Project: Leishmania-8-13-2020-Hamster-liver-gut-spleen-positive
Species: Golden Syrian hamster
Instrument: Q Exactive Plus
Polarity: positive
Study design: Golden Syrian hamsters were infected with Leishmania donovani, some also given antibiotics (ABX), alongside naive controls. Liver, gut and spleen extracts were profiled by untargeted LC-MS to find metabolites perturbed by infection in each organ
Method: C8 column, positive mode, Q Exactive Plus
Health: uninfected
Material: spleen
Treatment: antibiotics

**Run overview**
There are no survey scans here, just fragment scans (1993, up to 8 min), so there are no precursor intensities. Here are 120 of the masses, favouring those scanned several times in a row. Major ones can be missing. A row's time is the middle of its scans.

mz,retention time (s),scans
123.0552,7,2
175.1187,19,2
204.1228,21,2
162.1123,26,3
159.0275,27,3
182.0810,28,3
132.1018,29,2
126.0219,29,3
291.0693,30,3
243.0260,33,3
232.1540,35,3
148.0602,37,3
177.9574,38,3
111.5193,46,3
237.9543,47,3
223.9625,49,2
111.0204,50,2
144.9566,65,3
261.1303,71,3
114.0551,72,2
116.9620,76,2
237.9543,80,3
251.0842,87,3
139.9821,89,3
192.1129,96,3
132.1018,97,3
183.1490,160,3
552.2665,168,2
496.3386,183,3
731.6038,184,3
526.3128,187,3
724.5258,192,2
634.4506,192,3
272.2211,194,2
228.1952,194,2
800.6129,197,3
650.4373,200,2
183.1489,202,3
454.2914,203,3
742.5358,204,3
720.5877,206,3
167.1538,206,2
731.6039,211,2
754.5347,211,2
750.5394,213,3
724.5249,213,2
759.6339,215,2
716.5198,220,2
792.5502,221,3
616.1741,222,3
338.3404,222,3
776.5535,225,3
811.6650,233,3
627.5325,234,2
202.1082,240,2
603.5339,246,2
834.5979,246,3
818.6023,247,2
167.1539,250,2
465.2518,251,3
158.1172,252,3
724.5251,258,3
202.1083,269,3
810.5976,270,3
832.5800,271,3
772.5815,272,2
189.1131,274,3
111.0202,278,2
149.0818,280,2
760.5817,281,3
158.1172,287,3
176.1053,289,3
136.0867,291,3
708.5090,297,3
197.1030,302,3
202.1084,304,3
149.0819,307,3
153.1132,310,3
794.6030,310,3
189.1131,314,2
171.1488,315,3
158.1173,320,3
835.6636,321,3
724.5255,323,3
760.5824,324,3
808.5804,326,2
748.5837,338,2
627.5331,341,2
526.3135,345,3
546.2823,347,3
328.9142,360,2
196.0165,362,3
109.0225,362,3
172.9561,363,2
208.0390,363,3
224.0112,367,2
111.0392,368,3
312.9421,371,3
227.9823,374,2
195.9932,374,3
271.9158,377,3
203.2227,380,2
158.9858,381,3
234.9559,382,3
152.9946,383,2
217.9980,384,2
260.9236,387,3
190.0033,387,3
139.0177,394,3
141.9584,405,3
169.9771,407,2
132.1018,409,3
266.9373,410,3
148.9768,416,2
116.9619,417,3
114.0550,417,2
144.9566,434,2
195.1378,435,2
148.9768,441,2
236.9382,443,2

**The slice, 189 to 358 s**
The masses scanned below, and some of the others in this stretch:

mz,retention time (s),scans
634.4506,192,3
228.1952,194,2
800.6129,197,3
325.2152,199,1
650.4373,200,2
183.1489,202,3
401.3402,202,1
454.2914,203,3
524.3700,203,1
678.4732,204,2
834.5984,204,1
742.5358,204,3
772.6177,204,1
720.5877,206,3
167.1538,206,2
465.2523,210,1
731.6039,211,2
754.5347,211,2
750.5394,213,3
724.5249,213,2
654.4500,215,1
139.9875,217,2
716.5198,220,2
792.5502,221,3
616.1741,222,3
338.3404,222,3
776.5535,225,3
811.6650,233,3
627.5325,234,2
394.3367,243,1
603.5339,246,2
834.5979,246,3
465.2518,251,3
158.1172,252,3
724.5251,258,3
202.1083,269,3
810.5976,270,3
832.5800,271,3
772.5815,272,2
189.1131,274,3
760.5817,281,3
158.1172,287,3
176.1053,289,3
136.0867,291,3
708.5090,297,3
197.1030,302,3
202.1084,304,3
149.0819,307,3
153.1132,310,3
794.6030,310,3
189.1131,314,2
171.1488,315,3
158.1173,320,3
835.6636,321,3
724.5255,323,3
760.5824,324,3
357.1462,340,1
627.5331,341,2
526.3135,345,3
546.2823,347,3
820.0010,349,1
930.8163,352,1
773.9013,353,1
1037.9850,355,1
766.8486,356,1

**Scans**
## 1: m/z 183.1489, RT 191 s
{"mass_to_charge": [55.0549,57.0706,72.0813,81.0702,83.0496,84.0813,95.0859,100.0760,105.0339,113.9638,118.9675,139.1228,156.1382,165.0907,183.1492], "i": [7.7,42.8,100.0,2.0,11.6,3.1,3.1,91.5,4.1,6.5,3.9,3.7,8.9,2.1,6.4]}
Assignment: Ion formula C10H19N2O+; adduct and structure open. Confidence 1.00.
Peak assignments: m/z 183.1492 C10H19N2O+ precursor; m/z 156.1382 C9H18NO+ (loss of HCN); m/z 100.0760 C5H10NO+ (loss of C5H9N); m/z 83.0496 C5H7O+ (loss of C5H12N2); m/z 72.0813 C4H10N+ (loss of C6H9NO); m/z 57.0706 C4H9+ (loss of C6H10N2O); m/z 55.0549 C4H7+ (loss of C6H12N2O)

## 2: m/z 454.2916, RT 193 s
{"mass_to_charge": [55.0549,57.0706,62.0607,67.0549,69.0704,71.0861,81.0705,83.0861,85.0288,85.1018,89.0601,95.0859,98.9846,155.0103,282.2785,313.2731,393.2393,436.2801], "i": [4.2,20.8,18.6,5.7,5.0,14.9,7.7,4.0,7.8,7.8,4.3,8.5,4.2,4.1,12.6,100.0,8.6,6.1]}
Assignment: lysophosphatidylethanolamine; LPE 16:0; C21H44NO7P; [M+H]+. Branching and the place of the chain on the backbone are not determined.
Peak assignments: m/z 393.2393 C19H38O6P+ (loss of C2H7NO); m/z 313.2731 C19H37O3+ (loss of C2H8NO4P); m/z 282.2785 C18H36NO+ (loss of C3H9O6P); m/z 155.0103 C3H8O5P+; m/z 98.9846 H4O4P+; m/z 95.0859 C7H11+; m/z 89.0601 C4H9O2+; m/z 85.1018 C6H13+; m/z 85.0288 C4H5O2+; m/z 81.0705 C6H9+; m/z 71.0861 C5H11+; m/z 69.0704 C5H9+; m/z 67.0549 C5H7+; m/z 62.0607 C2H8NO+; m/z 57.0706 C4H9+; m/z 55.0549 C4H7+

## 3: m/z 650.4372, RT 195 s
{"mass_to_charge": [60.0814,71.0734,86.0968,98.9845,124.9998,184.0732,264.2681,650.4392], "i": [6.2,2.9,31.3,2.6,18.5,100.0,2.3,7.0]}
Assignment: Likely the lipid PC 25:1;O (C33H65NO9P, [M]+). Confidence 0.70.
Peak assignments: m/z 650.4392 C33H65NO9P+ precursor; m/z 184.0732 C5H15NO4P+; m/z 124.9998 C2H6O4P+; m/z 86.0968 C5H12N+; m/z 60.0814 C3H10N+

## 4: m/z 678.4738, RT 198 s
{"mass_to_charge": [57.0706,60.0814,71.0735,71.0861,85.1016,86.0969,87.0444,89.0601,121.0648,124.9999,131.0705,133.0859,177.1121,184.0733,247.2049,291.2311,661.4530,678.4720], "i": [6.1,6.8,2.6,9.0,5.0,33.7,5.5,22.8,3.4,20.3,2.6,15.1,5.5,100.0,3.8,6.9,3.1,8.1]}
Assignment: Fragments with one fitting formula: 89.0601 C4H9O2+, 87.0444 C4H7O2+, 86.0969 C5H12N+, 85.1016 C6H13+, 71.0861 C5H11+, 60.0814 C3H10N+, 57.0706 C4H9+. Commonly read as 89.0601 (polyethylene glycol unit), though other structures fit. Formula: undetermined. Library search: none.

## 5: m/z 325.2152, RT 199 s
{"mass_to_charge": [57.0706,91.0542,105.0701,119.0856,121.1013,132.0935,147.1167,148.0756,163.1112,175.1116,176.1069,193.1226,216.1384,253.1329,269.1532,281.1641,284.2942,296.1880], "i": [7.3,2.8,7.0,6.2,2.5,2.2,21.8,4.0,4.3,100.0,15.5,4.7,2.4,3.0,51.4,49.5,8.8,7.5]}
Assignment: Precursor loses C4H8 to 269.1532. Fragments with one fitting formula: 147.1167 C11H15+, 119.0856 C9H11+, 105.0701 C8H9+, 57.0706 C4H9+. Formula: undetermined. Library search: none.

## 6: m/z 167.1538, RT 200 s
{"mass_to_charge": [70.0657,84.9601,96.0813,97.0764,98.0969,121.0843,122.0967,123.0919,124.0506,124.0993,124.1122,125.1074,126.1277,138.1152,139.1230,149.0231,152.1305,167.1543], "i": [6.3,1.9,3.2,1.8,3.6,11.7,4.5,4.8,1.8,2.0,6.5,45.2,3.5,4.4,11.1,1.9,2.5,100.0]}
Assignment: Ion formula C10H19N2+; adduct and structure open. Confidence 0.99.
Peak assignments: m/z 167.1543 C10H19N2+ precursor; m/z 139.1230 C8H15N2+ (loss of C2H4); m/z 126.1277 C8H16N+ (loss of C2H3N); m/z 125.1074 C7H13N2+ (loss of C3H6); m/z 124.1122 C8H14N+ (loss of C2H5N); m/z 123.0919 C7H11N2+ (loss of C3H8); m/z 122.0967 C8H12N+ (loss of C2H7N); m/z 98.0969 C6H12N+ (loss of C4H7N); m/z 97.0764 C5H9N2+ (loss of C5H10); m/z 96.0813 C6H10N+ (loss of C4H9N); m/z 70.0657 C4H8N+ (loss of C6H11N)

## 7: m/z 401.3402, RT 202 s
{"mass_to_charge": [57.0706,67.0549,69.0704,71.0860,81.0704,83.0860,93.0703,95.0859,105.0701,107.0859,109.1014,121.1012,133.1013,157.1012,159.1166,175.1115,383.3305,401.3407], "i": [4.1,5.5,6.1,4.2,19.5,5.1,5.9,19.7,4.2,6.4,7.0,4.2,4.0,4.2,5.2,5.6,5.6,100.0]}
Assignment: Ion formula C27H45O2+; adduct and structure open. Confidence 1.00. Class: Steroids and steroid derivatives.
Peak assignments: m/z 401.3407 C27H45O2+ precursor; m/z 383.3305 C27H43O+ (loss of H2O); m/z 175.1115 C12H15O+; m/z 159.1166 C12H15+; m/z 157.1012 C12H13+; m/z 133.1013 C10H13+; m/z 121.1012 C9H13+; m/z 109.1014 C8H13+; m/z 107.0859 C8H11+; m/z 105.0701 C8H9+; m/z 95.0859 C7H11+; m/z 93.0703 C7H9+; m/z 83.0860 C6H11+; m/z 81.0704 C6H9+; m/z 71.0860 C5H11+; m/z 69.0704 C5H9+; m/z 67.0549 C5H7+; m/z 57.0706 C4H9+

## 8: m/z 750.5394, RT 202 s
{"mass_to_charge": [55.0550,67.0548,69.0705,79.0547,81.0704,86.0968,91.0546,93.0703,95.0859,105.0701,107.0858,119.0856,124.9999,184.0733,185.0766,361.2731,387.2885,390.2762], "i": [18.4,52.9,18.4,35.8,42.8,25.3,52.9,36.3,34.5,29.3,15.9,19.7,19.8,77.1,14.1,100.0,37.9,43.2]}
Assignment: Ion formula C43H77NO7P+; adduct and structure open. Confidence 1.00. Class: Glycerophospholipids.
Peak assignments: m/z 390.2762 C20H41NO4P+; m/z 387.2885 C25H39O3+; m/z 361.2731 C23H37O3+; m/z 184.0733 C5H15NO4P+; m/z 124.9999 C2H6O4P+; m/z 119.0856 C9H11+; m/z 107.0858 C8H11+; m/z 105.0701 C8H9+; m/z 95.0859 C7H11+; m/z 93.0703 C7H9+; m/z 91.0546 C7H7+; m/z 86.0968 C5H12N+; m/z 81.0704 C6H9+; m/z 79.0547 C6H7+; m/z 69.0705 C5H9+; m/z 67.0548 C5H7+; m/z 55.0550 C4H7+

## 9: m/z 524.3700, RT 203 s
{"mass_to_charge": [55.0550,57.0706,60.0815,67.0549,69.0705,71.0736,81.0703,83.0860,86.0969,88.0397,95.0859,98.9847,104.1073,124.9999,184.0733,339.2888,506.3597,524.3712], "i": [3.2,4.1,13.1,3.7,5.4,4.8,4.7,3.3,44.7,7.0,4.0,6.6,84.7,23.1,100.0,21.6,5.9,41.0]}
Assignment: Lipid: LPC 18:0 (C26H54NO7P, [M+H]+).
Peak assignments: m/z 524.3712 C26H55NO7P+ precursor; m/z 506.3597 C26H53NO6P+ (loss of H2O); m/z 339.2888 C21H39O3+; m/z 184.0733 C5H15NO4P+; m/z 124.9999 C2H6O4P+; m/z 104.1073 C5H14NO+; m/z 98.9847 H4O4P+; m/z 95.0859 C7H11+; m/z 88.0397 C3H6NO2+; m/z 86.0969 C5H12N+; m/z 81.0703 C6H9+; m/z 69.0705 C5H9+; m/z 60.0815 C3H10N+; m/z 57.0706 C4H9+

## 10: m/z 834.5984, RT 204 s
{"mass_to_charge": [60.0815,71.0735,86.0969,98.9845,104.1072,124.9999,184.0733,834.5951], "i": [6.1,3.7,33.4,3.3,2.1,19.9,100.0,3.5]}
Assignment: Lipid: PC 40:6 (C48H84NO8P, [M+H]+).
Peak assignments: m/z 834.5951 C48H85NO8P+ precursor; m/z 184.0733 C5H15NO4P+; m/z 124.9999 C2H6O4P+; m/z 86.0969 C5H12N+; m/z 60.0815 C3H10N+

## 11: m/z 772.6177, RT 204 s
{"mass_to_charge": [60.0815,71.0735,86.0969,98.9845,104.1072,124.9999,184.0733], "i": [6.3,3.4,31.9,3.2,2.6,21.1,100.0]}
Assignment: Level 3: PC O-36:2 | C44H86NO7P | [M+H]+.
Peak assignments: m/z 184.0733 C5H15NO4P+; m/z 124.9999 C2H6O4P+; m/z 86.0969 C5H12N+; m/z 60.0815 C3H10N+

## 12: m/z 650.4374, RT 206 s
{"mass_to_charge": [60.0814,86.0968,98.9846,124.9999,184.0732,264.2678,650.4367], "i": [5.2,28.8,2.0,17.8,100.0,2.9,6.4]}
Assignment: Likely the lipid PC 25:1;O (C33H65NO9P, [M]+). Confidence 0.70.
Peak assignments: m/z 650.4367 C33H65NO9P+ precursor; m/z 184.0732 C5H15NO4P+; m/z 124.9999 C2H6O4P+; m/z 86.0968 C5H12N+; m/z 60.0814 C3H10N+

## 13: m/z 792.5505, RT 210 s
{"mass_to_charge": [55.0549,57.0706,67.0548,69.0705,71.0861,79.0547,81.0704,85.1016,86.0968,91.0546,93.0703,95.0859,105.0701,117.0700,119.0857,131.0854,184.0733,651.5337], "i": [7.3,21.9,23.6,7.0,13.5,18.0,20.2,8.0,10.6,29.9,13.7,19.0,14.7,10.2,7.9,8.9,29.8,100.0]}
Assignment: Ion formula probably C45H79NO8P+. Confidence 0.85. Class: Glycerophospholipids.
Peak assignments: m/z 184.0733 C5H15NO4P+; m/z 131.0854 C10H11+; m/z 119.0857 C9H11+; m/z 117.0700 C9H9+; m/z 105.0701 C8H9+; m/z 95.0859 C7H11+; m/z 93.0703 C7H9+; m/z 91.0546 C7H7+; m/z 86.0968 C5H12N+; m/z 85.1016 C6H13+; m/z 81.0704 C6H9+; m/z 79.0547 C6H7+; m/z 71.0861 C5H11+; m/z 69.0705 C5H9+; m/z 67.0548 C5H7+; m/z 57.0706 C4H9+; m/z 55.0549 C4H7+

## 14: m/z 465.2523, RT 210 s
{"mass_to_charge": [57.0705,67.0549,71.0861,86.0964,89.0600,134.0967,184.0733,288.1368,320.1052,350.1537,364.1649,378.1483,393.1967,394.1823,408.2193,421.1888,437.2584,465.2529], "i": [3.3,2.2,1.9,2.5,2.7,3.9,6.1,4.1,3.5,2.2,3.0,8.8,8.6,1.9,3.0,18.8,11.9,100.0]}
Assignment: Precursor loses CO to 437.2584. Fragments with one fitting formula: 134.0967 C9H12N+, 89.0600 C4H9O2+, 86.0964 C5H12N+, 71.0861 C5H11+, 67.0549 C5H7+, 57.0705 C4H9+. Formula: undetermined. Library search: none.

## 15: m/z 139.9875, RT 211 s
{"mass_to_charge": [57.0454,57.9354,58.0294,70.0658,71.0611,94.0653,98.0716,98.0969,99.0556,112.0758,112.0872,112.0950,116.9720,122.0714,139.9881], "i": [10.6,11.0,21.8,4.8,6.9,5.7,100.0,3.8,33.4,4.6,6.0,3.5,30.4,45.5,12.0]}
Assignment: Formula: undetermined. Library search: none.

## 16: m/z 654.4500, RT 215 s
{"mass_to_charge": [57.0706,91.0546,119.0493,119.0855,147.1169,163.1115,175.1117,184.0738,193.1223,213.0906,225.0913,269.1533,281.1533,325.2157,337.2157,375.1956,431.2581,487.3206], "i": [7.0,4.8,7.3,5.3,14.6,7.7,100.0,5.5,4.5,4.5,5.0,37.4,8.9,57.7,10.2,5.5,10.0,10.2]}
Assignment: Likely formula C43H56O4 ([M+NH4]+, ion C43H60NO4+). Confidence 0.78.
Possible structures for C43H56O4 [M+NH4]+ (probability): 28% CC(C)(C)c1ccc(O)c(Cc2cc(C(C)(C)C)cc(Cc3cc(C(C)(C)C)cc(Cc4cc(C(C)(C)C)ccc4O)c3O)c2O)c1; 6% CC(C)(C)c1cc(Cc2ccc(O)c(C(C)(C)C)c2)c(O)c(Cc2cc(C(C)(C)C)cc(Cc3ccc(O)c(C(C)(C)C)c3)c2O)c1; 4% CC(C)(C)c1cc(C(c2ccc(O)c(C(C)(C)C)c2)C(C)(c2ccc(O)c(C(C)(C)C)c2)c2ccc(O)c(C(C)(C)C)c2)ccc1O; 62% something else
Peak assignments: m/z 487.3206 C33H43O3+ (loss of C10H17NO); m/z 431.2581 C29H35O3+; m/z 375.1956 C25H27O3+; m/z 337.2157 C23H29O2+; m/z 325.2157 C22H29O2+; m/z 281.1533 C19H21O2+; m/z 269.1533 C18H21O2+; m/z 225.0913 C15H13O2+; m/z 213.0906 C14H13O2+; m/z 193.1223 C12H17O2+; m/z 175.1117 C12H15O+; m/z 163.1115 C11H15O+; m/z 147.1169 C11H15+; m/z 119.0855 C9H11+; m/z 119.0493 C8H7O+; m/z 91.0546 C7H7+; m/z 57.0706 C4H9+

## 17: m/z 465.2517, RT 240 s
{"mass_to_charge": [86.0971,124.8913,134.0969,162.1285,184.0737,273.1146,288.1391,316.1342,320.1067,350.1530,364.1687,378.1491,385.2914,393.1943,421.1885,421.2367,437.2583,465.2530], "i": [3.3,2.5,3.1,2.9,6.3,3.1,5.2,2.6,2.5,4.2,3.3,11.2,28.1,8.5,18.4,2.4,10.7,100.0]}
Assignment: Precursor loses CO to 437.2583. Fragments with one fitting formula: 162.1285 C11H16N+, 134.0969 C9H12N+, 86.0971 C5H12N+. Formula: undetermined. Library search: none.

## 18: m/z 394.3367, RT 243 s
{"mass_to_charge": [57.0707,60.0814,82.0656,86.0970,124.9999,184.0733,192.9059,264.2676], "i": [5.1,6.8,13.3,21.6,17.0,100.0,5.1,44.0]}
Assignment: Fragments with one fitting formula: 86.0970 C5H12N+, 82.0656 C5H8N+, 60.0814 C3H10N+, 57.0707 C4H9+. Formula: undetermined. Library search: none.

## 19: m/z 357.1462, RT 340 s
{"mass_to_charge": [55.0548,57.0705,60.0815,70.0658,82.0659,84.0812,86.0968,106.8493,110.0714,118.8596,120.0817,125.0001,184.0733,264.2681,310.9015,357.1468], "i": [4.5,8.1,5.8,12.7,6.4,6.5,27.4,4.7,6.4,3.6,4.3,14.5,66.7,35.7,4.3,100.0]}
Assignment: Fragments with one fitting formula: 120.0817 C8H10N+, 110.0714 C5H8N3+, 86.0968 C5H12N+, 84.0812 C5H10N+, 82.0659 C5H8N+, 70.0658 C4H8N+, 60.0815 C3H10N+, 57.0705 C4H9+, 55.0548 C4H7+. Commonly read as 70.0658 (proline immonium), though other structures fit. Formula: undetermined. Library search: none.

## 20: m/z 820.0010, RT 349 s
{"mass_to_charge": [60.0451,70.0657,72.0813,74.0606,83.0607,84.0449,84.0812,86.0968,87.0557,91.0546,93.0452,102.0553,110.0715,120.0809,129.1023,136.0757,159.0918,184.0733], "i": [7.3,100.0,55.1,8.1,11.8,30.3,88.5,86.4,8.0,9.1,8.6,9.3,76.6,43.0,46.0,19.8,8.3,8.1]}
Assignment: Fragments with one fitting formula: 159.0918 C10H11N2+, 120.0809 C8H10N+, 110.0715 C5H8N3+, 102.0553 C4H8NO2+, 93.0452 C5H5N2+, 91.0546 C7H7+, 87.0557 C3H7N2O+, 86.0968 C5H12N+, 84.0812 C5H10N+, 84.0449 C4H6NO+, 83.0607 C4H7N2+, 74.0606 C3H8NO+, 72.0813 C4H10N+, 70.0657 C4H8N+, 60.0451 C2H6NO+. Commonly read as 120.0809 (phenylalanine immonium), 110.0715 (histidine immonium), 84.0812 (lysine or pipecolate immonium), though other structures fit. Formula: undetermined. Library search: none.

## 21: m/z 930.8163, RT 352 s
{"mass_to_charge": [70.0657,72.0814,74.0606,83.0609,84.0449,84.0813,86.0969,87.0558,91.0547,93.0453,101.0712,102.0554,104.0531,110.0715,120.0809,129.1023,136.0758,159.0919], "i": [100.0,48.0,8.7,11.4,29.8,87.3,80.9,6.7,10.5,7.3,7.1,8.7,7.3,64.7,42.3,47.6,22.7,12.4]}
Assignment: Fragments with one fitting formula: 159.0919 C10H11N2+, 120.0809 C8H10N+, 110.0715 C5H8N3+, 102.0554 C4H8NO2+, 101.0712 C4H9N2O+, 93.0453 C5H5N2+, 91.0547 C7H7+, 87.0558 C3H7N2O+, 86.0969 C5H12N+, 84.0813 C5H10N+, 84.0449 C4H6NO+, 83.0609 C4H7N2+, 74.0606 C3H8NO+, 72.0814 C4H10N+, 70.0657 C4H8N+. Commonly read as 120.0809 (phenylalanine immonium), 110.0715 (histidine immonium), 84.0813 (lysine or pipecolate immonium), though other structures fit. Formula: undetermined. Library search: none.

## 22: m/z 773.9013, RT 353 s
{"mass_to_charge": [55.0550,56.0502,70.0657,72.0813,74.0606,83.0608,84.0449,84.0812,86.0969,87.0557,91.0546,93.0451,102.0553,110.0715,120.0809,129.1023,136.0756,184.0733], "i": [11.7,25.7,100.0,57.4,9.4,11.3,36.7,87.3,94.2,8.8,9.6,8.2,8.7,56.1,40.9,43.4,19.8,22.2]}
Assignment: Fragments with one fitting formula: 120.0809 C8H10N+, 110.0715 C5H8N3+, 102.0553 C4H8NO2+, 93.0451 C5H5N2+, 91.0546 C7H7+, 87.0557 C3H7N2O+, 86.0969 C5H12N+, 84.0812 C5H10N+, 84.0449 C4H6NO+, 83.0608 C4H7N2+, 74.0606 C3H8NO+, 72.0813 C4H10N+, 70.0657 C4H8N+, 56.0502 C3H6N+, 55.0550 C4H7+. Commonly read as 120.0809 (phenylalanine immonium), 110.0715 (histidine immonium), 84.0812 (lysine or pipecolate immonium), though other structures fit. Formula: undetermined. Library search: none.

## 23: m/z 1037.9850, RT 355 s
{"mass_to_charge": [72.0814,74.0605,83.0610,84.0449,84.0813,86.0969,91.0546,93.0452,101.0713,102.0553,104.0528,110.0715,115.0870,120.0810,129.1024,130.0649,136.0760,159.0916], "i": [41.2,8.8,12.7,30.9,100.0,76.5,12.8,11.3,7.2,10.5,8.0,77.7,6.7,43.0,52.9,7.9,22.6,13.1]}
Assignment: Fragments with one fitting formula: 159.0916 C10H11N2+, 136.0760 C8H10NO+, 130.0649 C9H8N+, 120.0810 C8H10N+, 115.0870 C5H11N2O+, 110.0715 C5H8N3+, 102.0553 C4H8NO2+, 101.0713 C4H9N2O+, 93.0452 C5H5N2+, 91.0546 C7H7+, 86.0969 C5H12N+, 84.0813 C5H10N+, 84.0449 C4H6NO+, 83.0610 C4H7N2+, 74.0605 C3H8NO+, 72.0814 C4H10N+. Commonly read as 136.0760 (tyrosine immonium), 120.0810 (phenylalanine immonium), 110.0715 (histidine immonium), though other structures fit. Formula: undetermined. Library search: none.

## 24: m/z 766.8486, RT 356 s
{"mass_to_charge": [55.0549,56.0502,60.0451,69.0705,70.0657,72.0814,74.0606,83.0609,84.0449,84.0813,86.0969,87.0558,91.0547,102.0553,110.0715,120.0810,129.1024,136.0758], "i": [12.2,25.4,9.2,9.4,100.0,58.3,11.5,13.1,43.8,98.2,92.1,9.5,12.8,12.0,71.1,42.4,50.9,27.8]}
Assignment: Fragments with one fitting formula: 120.0810 C8H10N+, 110.0715 C5H8N3+, 102.0553 C4H8NO2+, 91.0547 C7H7+, 87.0558 C3H7N2O+, 86.0969 C5H12N+, 84.0813 C5H10N+, 84.0449 C4H6NO+, 83.0609 C4H7N2+, 74.0606 C3H8NO+, 72.0814 C4H10N+, 70.0657 C4H8N+, 69.0705 C5H9+, 60.0451 C2H6NO+, 56.0502 C3H6N+, 55.0549 C4H7+. Commonly read as 120.0810 (phenylalanine immonium), 110.0715 (histidine immonium), 84.0813 (lysine or pipecolate immonium), though other structures fit. Formula: undetermined. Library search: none.

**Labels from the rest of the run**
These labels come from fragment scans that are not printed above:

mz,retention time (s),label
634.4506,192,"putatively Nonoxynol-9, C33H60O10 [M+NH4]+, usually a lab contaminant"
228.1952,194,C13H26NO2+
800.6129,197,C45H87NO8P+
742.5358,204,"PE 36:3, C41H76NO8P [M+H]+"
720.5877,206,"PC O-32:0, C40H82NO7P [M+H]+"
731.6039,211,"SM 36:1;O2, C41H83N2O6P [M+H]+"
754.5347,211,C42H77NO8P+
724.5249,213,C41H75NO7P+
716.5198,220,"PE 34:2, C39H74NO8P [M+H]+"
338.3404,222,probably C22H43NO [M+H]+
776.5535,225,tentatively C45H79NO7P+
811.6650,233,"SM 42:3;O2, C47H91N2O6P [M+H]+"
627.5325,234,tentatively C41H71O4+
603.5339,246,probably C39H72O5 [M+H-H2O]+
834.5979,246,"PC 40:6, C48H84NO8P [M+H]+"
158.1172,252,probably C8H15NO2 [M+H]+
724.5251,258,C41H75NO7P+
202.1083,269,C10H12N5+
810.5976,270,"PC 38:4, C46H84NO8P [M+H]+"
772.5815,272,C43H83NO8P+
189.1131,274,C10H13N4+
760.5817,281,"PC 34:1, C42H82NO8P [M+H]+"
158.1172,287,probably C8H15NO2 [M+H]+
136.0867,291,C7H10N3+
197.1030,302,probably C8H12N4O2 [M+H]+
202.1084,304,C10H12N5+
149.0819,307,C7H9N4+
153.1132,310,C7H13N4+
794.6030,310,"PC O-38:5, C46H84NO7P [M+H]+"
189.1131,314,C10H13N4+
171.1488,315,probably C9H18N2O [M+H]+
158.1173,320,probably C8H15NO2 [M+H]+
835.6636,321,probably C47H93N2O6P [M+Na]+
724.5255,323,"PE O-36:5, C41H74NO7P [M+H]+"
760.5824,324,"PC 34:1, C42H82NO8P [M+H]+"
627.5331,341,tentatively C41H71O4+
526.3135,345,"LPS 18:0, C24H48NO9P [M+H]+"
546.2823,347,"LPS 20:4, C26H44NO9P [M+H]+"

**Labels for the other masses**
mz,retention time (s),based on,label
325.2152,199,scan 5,unlabelled
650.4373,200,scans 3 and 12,"likely PC 25:1;O, C33H65NO9P [M]+"
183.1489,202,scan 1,C10H19N2O+
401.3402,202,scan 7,C27H45O2+
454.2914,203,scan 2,"LPE 16:0, C21H44NO7P [M+H]+"
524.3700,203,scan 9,"LPC 18:0, C26H54NO7P [M+H]+"
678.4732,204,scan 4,unlabelled
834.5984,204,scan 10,"PC 40:6, C48H84NO8P [M+H]+"
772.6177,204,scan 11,"PC O-36:2, C44H86NO7P [M+H]+"
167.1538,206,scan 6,C10H19N2+
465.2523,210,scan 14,unlabelled
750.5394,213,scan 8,C43H77NO7P+
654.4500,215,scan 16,probably C43H56O4 [M+NH4]+
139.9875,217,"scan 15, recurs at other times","unlabelled (perhaps background, or a peak's tail)"
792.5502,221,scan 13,tentatively C45H79NO8P+
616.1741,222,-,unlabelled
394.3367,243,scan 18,unlabelled
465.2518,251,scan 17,unlabelled
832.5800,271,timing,probably [M+Na]+ of the molecule that gives 810.5976 (PC 38:4)
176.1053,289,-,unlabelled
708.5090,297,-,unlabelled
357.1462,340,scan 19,unlabelled
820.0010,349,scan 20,unlabelled
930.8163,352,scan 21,unlabelled
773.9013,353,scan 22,unlabelled
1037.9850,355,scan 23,unlabelled
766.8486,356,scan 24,unlabelled

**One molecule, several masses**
- At 270 s, 2 masses probably come from one molecule, PC 38:4 (C46H84NO8P): 810.5976 [M+H]+ and 832.5800 [M+Na]+.